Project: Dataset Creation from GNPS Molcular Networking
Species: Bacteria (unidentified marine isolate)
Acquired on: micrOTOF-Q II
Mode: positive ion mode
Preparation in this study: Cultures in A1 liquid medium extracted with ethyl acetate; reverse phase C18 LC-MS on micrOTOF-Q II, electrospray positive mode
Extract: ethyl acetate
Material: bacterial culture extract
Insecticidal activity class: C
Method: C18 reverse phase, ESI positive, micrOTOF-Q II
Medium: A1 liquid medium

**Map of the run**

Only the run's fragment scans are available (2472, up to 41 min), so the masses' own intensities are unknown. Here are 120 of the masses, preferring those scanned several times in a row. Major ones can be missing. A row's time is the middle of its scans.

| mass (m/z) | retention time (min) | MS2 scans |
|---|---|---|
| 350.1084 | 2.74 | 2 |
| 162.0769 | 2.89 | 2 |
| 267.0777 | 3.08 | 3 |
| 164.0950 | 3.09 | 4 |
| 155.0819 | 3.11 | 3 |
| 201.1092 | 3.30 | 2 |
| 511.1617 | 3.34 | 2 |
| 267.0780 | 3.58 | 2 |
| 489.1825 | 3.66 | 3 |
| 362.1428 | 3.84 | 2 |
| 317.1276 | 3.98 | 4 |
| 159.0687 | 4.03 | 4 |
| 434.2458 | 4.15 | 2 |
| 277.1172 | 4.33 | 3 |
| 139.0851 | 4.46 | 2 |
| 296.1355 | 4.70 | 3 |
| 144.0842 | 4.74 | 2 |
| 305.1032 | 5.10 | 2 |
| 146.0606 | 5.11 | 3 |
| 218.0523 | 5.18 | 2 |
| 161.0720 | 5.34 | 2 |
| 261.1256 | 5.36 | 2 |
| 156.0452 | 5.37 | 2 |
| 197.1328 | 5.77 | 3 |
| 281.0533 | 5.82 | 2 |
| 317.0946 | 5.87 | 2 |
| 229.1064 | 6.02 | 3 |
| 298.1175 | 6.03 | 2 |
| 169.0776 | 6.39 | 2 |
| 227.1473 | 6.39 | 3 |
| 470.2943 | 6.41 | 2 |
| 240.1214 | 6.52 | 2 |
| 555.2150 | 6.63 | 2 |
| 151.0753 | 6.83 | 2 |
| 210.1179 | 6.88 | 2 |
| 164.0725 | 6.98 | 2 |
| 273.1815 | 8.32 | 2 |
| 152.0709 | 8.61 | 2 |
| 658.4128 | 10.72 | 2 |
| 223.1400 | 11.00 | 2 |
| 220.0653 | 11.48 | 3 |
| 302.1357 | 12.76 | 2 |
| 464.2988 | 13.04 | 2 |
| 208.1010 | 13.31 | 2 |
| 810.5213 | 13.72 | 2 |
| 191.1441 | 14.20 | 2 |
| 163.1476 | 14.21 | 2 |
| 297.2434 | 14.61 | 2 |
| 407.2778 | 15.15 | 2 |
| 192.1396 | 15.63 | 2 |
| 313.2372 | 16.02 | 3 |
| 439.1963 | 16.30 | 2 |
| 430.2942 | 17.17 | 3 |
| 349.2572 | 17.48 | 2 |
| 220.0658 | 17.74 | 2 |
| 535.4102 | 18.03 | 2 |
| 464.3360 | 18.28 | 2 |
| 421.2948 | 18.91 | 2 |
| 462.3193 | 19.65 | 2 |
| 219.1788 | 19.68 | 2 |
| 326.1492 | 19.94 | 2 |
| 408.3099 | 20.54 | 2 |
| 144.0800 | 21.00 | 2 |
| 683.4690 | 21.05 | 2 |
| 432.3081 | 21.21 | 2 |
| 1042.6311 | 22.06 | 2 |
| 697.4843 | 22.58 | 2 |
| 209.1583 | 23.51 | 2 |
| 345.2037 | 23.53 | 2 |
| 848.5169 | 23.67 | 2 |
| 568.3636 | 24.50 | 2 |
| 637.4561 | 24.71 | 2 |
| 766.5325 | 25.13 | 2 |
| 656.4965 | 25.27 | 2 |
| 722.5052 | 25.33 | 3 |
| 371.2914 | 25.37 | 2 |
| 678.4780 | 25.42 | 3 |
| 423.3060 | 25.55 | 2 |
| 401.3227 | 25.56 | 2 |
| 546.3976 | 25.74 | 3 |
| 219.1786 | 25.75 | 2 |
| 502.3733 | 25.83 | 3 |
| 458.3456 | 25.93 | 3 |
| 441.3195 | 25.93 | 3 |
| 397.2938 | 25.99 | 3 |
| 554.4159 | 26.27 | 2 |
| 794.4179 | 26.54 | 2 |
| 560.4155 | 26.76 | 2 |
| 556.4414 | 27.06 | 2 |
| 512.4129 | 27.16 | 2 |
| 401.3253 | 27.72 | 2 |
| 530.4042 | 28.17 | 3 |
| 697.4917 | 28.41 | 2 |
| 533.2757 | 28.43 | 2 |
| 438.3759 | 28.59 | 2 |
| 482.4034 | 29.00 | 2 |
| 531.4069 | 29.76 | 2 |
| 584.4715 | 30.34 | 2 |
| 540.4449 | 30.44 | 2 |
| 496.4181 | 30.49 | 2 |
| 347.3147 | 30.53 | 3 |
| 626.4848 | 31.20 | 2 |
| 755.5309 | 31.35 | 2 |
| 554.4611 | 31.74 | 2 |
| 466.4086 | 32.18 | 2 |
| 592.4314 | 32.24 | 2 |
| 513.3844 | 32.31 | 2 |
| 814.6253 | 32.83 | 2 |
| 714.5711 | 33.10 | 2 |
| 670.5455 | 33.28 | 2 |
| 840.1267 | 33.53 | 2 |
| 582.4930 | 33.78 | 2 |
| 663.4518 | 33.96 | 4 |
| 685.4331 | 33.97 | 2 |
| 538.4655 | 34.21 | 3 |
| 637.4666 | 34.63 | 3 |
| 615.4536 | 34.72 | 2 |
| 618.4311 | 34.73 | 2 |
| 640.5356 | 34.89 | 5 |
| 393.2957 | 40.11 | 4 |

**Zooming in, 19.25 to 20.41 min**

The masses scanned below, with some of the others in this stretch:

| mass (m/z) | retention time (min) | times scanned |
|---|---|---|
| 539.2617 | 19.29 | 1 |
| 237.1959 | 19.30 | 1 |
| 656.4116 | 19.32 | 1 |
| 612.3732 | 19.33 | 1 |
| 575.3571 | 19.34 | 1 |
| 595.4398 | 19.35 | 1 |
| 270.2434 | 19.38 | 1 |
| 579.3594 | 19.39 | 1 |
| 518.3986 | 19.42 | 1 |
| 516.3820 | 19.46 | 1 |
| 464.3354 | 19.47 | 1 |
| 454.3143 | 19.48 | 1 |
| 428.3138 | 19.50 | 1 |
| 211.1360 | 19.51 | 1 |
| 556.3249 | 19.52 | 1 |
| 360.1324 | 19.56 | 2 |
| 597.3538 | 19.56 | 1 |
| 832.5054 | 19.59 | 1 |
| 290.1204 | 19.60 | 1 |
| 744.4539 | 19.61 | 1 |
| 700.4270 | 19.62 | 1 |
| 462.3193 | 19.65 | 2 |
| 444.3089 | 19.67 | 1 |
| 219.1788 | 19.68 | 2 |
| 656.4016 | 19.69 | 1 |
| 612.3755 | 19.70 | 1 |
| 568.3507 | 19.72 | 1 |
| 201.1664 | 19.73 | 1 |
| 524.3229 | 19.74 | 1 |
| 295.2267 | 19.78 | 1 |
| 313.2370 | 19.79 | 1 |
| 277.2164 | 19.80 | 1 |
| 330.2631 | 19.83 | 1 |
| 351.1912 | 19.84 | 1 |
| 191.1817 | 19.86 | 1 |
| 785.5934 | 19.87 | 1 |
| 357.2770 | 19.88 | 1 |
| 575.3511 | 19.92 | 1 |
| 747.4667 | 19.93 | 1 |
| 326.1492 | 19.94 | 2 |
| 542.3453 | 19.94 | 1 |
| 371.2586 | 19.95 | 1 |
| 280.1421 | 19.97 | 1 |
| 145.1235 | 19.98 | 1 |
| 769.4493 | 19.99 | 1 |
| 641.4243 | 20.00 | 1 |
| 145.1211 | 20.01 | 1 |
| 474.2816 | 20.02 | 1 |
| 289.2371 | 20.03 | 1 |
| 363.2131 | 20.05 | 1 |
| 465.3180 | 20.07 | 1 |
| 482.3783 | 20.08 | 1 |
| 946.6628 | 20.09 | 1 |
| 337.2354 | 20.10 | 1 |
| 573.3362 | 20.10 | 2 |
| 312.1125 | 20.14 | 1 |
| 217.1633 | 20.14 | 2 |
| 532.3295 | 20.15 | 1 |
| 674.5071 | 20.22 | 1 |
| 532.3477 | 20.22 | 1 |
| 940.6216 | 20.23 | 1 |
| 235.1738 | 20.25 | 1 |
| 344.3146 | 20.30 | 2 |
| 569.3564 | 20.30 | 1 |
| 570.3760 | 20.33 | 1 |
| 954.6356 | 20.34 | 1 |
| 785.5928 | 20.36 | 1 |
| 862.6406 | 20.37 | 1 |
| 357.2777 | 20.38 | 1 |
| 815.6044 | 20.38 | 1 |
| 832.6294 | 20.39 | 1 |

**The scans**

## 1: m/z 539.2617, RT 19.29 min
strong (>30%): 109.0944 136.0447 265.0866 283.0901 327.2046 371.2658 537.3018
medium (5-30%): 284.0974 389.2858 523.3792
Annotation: Candidate ion formulas, none certain: C24H44O11P+, score 0.08. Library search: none.

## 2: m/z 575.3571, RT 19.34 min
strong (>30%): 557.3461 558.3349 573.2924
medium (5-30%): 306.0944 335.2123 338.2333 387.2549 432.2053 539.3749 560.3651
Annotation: Neutral losses: H2O to 557.3461, HCl to 539.3749. No formula scored well. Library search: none.

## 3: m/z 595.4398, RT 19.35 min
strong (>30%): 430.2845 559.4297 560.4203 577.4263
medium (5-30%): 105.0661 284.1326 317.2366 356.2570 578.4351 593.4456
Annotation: Neutral losses: H2O to 577.4263. No formula scored well. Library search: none.

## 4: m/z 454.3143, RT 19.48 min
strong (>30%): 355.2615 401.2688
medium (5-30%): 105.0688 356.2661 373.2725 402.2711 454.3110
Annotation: Ion C25H44NO6+, likely [M+NH4]+ of C25H40O6; structure open. Confidence 0.98. Class: Steroids and steroid derivatives.
Peaks: 454.3110 C25H44NO6+ (precursor); 401.2688 C25H37O4+ (loss of 2 H2O + NH3); 373.2725 C24H37O3+; 355.2615 C24H35O2+; 105.0688 C8H9+
Structure candidates for C25H40O6 [M+NH4]+, most likely first: CC(CCC(=O)O)C1CCC2C3C(O)CC4CC(OC=O)CCC4(C)C3CC(O)C12C (in silico) 0.08; CC(CC(C(=O)O)C(=O)O)C1CCC2C3CCC4CC(O)CCC4(C)C3CC(O)C12C 0.06; not listed 0.86

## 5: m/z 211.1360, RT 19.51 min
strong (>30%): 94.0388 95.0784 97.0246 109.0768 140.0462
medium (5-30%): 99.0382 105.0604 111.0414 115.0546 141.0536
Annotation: No formula scored well. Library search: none.

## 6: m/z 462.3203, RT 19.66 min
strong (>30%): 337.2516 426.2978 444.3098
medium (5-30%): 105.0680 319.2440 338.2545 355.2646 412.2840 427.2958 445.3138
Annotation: Ion C27H44NO5+, likely [M+H]+ of C27H43NO5; structure open. Confidence 0.87. Class: Steroids and steroid derivatives.
Peaks: 444.3098 C27H42NO4+ (loss of H2O); 426.2978 C27H40NO3+ (loss of 2 H2O); 412.2840 C26H38NO3+; 355.2646 C24H35O2+; 337.2516 C24H33O+; 105.0680 C8H9+
Structure candidates for C27H43NO5 [M+H]+, most likely first: COC(=O)CNC(=O)CCC(C)C1CCC2C3C(O)CC4CC(=O)CCC4(C)C3CCC12C 0.24; COC(=O)CNC(=O)CCC(C)C1CCC2C3CCC4CC(=O)CCC4(C)C3CC(O)C12C (in silico) 0.03; not listed 0.73

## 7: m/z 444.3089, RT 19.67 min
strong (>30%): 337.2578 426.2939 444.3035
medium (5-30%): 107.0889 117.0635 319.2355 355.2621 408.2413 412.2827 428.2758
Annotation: Best ion formula, uncertain: C27H42NO4+.

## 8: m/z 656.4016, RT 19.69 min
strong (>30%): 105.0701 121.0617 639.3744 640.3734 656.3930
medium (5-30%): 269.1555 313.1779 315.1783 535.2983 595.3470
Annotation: Neutral losses: NH3 to 639.3744. No formula scored well. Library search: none.

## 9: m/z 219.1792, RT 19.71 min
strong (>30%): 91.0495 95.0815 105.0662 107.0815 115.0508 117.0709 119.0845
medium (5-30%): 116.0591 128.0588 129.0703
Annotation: No formula scored well. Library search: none.

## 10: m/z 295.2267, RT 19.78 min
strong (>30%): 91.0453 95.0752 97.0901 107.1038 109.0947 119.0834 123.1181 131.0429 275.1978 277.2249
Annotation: Best ion formula, uncertain: C18H31O3+. This ion alone may not settle the call. Much of the strong signal is not assigned to this ion.

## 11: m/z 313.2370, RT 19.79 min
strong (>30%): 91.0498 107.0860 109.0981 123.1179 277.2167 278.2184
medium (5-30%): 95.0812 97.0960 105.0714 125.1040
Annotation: Ion C18H33O4+, likely [M+H]+ of C18H32O4; structure open. Confidence 0.86. Class: Fatty Acyls.
Peaks: 277.2167 C18H29O2+ (loss of 2 H2O); 123.1179 C9H15+; 107.0860 C8H11+

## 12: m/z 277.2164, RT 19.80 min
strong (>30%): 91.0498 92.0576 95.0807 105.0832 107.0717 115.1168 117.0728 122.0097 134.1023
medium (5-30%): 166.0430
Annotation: Best ion formula, uncertain: C18H29O2+. Possibly formed in the source. Much of the strong signal is not assigned to this ion.

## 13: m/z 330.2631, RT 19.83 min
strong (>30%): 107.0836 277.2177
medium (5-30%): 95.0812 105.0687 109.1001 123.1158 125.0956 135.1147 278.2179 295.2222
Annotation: Elutes with scan 11, and together they fit one molecule, C18H32O4, as [M+H]+ there and [M+NH4]+ here. That would make the ion C18H36NO4+.
Peaks: 295.2222 C18H31O3+ (loss of H2O + NH3); 277.2177 C18H29O2+ (loss of 2 H2O + NH3); 135.1147 C10H15+; 125.0956 C8H13O+; 123.1158 C9H15+; 109.1001 C8H13+; 107.0836 C8H11+; 105.0687 C8H9+

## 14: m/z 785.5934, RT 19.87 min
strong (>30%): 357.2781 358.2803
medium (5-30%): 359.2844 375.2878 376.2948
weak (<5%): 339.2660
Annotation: Composition C48H81O8+; not identified further. Confidence 1.00. Class: Steroids and steroid derivatives.
Peaks: 375.2878 C24H39O3+; 357.2781 C24H37O2+; 339.2660 C24H35O+

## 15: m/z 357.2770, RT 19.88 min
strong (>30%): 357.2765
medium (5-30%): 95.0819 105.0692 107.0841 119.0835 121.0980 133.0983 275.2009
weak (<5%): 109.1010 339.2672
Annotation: Best ion formula, uncertain: C24H37O2+. Confidence 0.59.
Peaks: 357.2765 C24H37O2+ (precursor); 339.2672 C24H35O+ (loss of H2O); 275.2009 C18H27O2+ (loss of C6H10); 119.0835 C9H11+; 109.1010 C8H13+; 107.0841 C8H11+; 105.0692 C8H9+

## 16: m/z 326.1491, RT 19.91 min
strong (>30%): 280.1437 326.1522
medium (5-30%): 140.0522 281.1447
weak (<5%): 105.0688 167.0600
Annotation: Ion C18H20N3O3+, likely [M+H]+ of C18H19N3O3; structure open. Confidence 0.99.
Peaks: 326.1522 C18H20N3O3+ (precursor); 280.1437 C17H18N3O+ (loss of CH2O2); 167.0600 C11H7N2+; 105.0688 C8H9+
Structure candidates for C18H19N3O3 [M+H]+, most likely first: CC(C)CC(NC(=O)c1cc2c(cn1)[nH]c1ccccc12)C(=O)O 0.09; CCC(C)C(NC(=O)c1cc2c(cn1)[nH]c1ccccc12)C(=O)O 0.05; not listed 0.86

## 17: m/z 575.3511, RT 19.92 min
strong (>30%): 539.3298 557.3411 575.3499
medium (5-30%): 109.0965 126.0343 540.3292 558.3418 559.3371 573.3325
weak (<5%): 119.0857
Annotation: Best ion formula, uncertain: C32H51N2O5S+. Confidence 0.67. Class: Steroids and steroid derivatives.
Peaks: 575.3499 C32H51N2O5S+ (precursor); 557.3411 C32H49N2O4S+ (loss of H2O); 539.3298 C32H47N2O3S+ (loss of 2 H2O); 119.0857 C9H11+
Structure candidates for C32H50N2O5S [M+H]+, most likely first: CC(CCC(=O)NCCc1ccc(S(N)(=O)=O)cc1)C1CCC2C3CCC4CC(O)CCC4(C)C3CC(O)C12C 0.13; CC(CCC(=O)NCCc1ccc(S(N)(=O)=O)cc1)C1CCC2C3C(O)CC4CC(O)CCC4(C)C3CCC12C 0.08; COC(=O)c1nc(NC(=O)CCC(C)C2CCC3C4CCC5CC(O)CCC5(C)C4CC(O)C23C)sc1C(C)C 0.04; not listed 0.75

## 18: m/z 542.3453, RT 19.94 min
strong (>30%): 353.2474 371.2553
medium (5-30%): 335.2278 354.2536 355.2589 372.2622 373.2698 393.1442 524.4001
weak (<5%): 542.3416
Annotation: Ion C32H48NO6+, likely [M+NH4]+ of C32H44O6; structure open. Confidence 0.91.
Peaks: 542.3416 C32H48NO6+ (precursor); 373.2698 C24H37O3+; 371.2553 C24H35O3+; 355.2589 C24H35O2+; 353.2474 C24H33O2+

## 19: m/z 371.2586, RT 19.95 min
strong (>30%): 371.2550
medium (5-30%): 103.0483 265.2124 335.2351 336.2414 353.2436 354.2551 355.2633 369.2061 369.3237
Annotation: Best ion formula, uncertain: C24H35O3+.

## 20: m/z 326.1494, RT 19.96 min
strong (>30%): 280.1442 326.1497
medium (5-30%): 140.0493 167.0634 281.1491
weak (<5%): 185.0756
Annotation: Ion C18H20N3O3+, likely [M+H]+ of C18H19N3O3; structure open. Confidence 1.00.
Peaks: 326.1497 C18H20N3O3+ (precursor); 280.1442 C17H18N3O+ (loss of CH2O2); 140.0493 C10H6N+
Structure candidates for C18H19N3O3 [M+H]+, most likely first: CC(C)CC(NC(=O)c1cc2c(cn1)[nH]c1ccccc12)C(=O)O 0.09; CCC(C)C(NC(=O)c1cc2c(cn1)[nH]c1ccccc12)C(=O)O 0.05; not listed 0.86

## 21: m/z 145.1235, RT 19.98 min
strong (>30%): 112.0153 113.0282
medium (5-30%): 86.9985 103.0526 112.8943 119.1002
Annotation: Best ion formula, uncertain: C8H17O2+. Much of the strong signal is not assigned to this ion.

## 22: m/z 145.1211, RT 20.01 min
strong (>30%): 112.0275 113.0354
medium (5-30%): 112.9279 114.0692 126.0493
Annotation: Composition C8H17O2+; not identified further. A better scan would help confirm this. Much of the strong signal is not assigned to this ion.

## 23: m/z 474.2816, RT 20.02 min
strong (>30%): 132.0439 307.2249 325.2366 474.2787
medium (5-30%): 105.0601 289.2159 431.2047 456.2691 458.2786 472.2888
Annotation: Neutral losses: H2O to 456.2691. No formula scored well. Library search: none.

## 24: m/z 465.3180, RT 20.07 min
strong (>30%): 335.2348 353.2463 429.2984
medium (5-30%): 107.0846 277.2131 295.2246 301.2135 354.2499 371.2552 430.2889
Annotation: Neutral losses: 2 H2O to 429.2984. No formula scored well. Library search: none.

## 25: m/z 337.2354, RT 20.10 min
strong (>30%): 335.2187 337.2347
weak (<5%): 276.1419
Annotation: Best ion formula, uncertain: C18H34NaO4+. This ion alone may not settle the call.

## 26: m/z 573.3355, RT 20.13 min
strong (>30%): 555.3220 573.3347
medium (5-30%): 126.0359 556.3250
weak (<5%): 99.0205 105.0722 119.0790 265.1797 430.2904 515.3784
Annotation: Neutral losses: H2O to 555.3220. No formula scored well. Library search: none.

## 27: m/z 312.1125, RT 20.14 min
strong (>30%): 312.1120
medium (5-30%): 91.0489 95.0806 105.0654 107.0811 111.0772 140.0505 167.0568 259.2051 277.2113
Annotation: No formula scored well. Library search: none.

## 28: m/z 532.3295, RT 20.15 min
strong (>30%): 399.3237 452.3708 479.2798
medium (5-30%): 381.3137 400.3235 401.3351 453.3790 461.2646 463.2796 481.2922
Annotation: Best ion formula, uncertain: C27H50NO7S+. Confidence 0.61. Class: Steroids and steroid derivatives.
Peaks: 479.2798 C27H43O5S+ (loss of 2 H2O + NH3); 461.2646 C27H41O4S+; 452.3708 C27H50NO4+ (loss of SO3); 399.3237 C24H47O2S+; 381.3137 C24H45OS+

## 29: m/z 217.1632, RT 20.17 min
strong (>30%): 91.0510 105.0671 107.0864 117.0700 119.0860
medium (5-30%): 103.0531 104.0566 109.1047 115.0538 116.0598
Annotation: No formula scored well. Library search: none.

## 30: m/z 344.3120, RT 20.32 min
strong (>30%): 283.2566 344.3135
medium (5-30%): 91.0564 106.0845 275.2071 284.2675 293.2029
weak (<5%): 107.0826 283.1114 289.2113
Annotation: Best ion formula, uncertain: C20H42NO3+. A better scan would help confirm this.

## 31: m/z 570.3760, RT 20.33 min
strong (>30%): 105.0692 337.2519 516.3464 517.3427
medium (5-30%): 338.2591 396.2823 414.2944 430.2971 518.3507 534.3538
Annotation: Neutral losses: 2 H2O to 534.3538, 3 H2O to 516.3464. Candidate ion formulas, none certain: C32H53NNaO6+, score 0.16. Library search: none.

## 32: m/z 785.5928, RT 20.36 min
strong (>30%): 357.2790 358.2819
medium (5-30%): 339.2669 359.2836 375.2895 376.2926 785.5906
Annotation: Composition C48H81O8+; not identified further. Confidence 1.00. Class: Steroids and steroid derivatives.
Peaks: 785.5906 C48H81O8+ (precursor); 375.2895 C24H39O3+; 357.2790 C24H37O2+; 339.2669 C24H35O+

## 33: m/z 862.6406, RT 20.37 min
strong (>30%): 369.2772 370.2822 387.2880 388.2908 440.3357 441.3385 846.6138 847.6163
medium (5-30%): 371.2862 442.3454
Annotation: Tentatively Cholic Acid, Methyl Ester, COC(=O)CCC(C)C1CCC2C3C(O)CC4CC(O)CCC4(C)C3CC(O)C12C or a related isomer (C25H42O5, [2M+NH4]+). Confidence 0.68. Class: Steroids and steroid derivatives. This ion alone may not settle the call.
Peaks: 442.3454 C32H44N+; 440.3357 C25H46NO5+; 387.2880 C25H39O3+; 369.2772 C25H37O2+

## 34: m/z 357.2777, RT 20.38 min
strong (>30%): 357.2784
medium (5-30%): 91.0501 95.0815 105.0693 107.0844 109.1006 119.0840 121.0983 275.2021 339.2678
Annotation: Best ion formula, uncertain: C24H37O2+. Confidence 0.59.
Peaks: 357.2784 C24H37O2+ (precursor); 339.2678 C24H35O+ (loss of H2O); 275.2021 C18H27O2+ (loss of C6H10); 119.0840 C9H11+; 109.1006 C8H13+; 107.0844 C8H11+; 105.0693 C8H9+

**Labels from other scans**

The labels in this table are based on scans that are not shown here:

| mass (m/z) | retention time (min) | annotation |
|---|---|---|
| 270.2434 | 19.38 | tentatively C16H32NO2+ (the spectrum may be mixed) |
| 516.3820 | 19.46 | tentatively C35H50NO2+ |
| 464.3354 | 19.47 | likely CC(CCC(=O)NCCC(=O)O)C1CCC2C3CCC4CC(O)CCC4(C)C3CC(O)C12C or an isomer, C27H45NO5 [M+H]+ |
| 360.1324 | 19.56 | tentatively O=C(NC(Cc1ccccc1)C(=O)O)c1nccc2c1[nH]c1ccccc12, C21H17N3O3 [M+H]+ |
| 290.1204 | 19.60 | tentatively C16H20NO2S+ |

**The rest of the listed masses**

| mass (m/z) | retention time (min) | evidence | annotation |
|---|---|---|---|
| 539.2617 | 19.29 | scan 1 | unlabelled |
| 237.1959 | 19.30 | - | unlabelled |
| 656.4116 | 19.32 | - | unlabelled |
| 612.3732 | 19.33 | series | likely a PEG-type polymer or detergent, in a series with steps of C2H4O |
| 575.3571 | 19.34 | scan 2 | unlabelled |
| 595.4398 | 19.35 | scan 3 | unlabelled |
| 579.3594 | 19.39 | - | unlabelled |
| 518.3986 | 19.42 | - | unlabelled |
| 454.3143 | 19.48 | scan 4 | probably C25H40O6 [M+NH4]+ |
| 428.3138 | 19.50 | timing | probably [M+H-2H2O]+ of the molecule that gives 464.3354 (C27H45NO5) |
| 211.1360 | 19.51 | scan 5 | unlabelled |
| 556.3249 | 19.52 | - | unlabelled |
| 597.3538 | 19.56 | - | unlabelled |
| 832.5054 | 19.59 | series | likely a PEG-type polymer or detergent, in a series with steps of C2H4O |
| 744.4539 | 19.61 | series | likely a PEG-type polymer or detergent, in a series with steps of C2H4O |
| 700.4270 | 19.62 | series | likely a PEG-type polymer or detergent, in a series with steps of C2H4O |
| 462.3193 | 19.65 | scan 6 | probably C27H43NO5 [M+H]+ |
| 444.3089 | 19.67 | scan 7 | tentatively C27H42NO4+ |
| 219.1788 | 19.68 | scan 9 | unlabelled |
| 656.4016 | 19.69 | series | likely a PEG-type polymer or detergent, in a series with steps of C2H4O |
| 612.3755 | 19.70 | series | likely a PEG-type polymer or detergent, in a series with steps of C2H4O |
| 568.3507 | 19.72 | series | likely a PEG-type polymer or detergent, in a series with steps of C2H4O |
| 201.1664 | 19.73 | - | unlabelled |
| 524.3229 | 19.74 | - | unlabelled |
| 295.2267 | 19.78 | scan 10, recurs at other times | tentatively C18H31O3+ (the spectrum may be mixed) (perhaps background, or a peak's tail) |
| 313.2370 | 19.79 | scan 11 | probably C18H32O4 [M+H]+ |
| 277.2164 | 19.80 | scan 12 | tentatively C18H29O2+ (the spectrum may be mixed) |
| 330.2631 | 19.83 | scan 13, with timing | probably [M+NH4]+ of the molecule that gives 313.2370 (C18H32O4) |
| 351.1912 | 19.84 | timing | probably [M+K]+ of the molecule that gives 313.2370 (C18H32O4) |
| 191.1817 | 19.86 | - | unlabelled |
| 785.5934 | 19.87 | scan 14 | C48H81O8+ |
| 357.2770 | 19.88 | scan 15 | tentatively C24H37O2+ |
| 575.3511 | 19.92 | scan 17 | tentatively C32H51N2O5S+ |
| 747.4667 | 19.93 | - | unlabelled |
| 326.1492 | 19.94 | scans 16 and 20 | probably C18H19N3O3 [M+H]+ |
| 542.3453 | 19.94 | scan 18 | probably C32H44O6 [M+NH4]+ |
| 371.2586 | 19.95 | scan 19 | tentatively C24H35O3+ |
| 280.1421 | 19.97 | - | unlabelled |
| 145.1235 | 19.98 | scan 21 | tentatively C8H17O2+ (the spectrum may be mixed) |
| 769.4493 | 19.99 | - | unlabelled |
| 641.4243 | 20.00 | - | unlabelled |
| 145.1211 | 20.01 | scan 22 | probably C8H17O2+ (the spectrum may be mixed) |
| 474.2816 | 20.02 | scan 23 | unlabelled |
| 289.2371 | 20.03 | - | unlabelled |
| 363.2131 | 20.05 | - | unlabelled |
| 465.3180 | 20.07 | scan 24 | unlabelled |
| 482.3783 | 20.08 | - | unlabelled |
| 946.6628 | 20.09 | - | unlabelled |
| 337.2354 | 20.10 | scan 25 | tentatively C18H34NaO4+ |
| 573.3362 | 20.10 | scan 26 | unlabelled |
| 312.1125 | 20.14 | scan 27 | unlabelled |
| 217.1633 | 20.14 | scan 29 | unlabelled |
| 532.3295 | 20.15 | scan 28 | tentatively C27H50NO7S+ |
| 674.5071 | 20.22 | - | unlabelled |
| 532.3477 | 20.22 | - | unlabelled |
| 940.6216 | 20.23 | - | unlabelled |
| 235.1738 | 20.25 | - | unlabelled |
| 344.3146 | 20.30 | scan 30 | tentatively C20H42NO3+ |
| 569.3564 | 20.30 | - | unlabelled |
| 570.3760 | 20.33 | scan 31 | unlabelled |
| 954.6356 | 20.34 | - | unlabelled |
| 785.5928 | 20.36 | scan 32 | C48H81O8+ |
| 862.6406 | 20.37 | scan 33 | tentatively Cholic Acid, Methyl Ester or an isomer, C25H42O5 [2M+NH4]+ |
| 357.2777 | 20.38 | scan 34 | tentatively C24H37O2+ |
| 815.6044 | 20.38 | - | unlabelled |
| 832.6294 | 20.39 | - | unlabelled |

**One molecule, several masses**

- At 19.47 min, 2 masses probably come from one molecule, likely CC(CCC(=O)NCCC(=O)O)C1CCC2C3CCC4CC(O)CCC4(C)C3CC(O)C12C or an isomer (C27H45NO5): 464.3354 [M+H]+ and 428.3138 [M+H-2H2O]+.
- At 19.79 min, 3 masses probably come from one molecule, C18H32O4: 313.2370 [M+H]+, 330.2631 [M+NH4]+ and 351.1912 [M+K]+.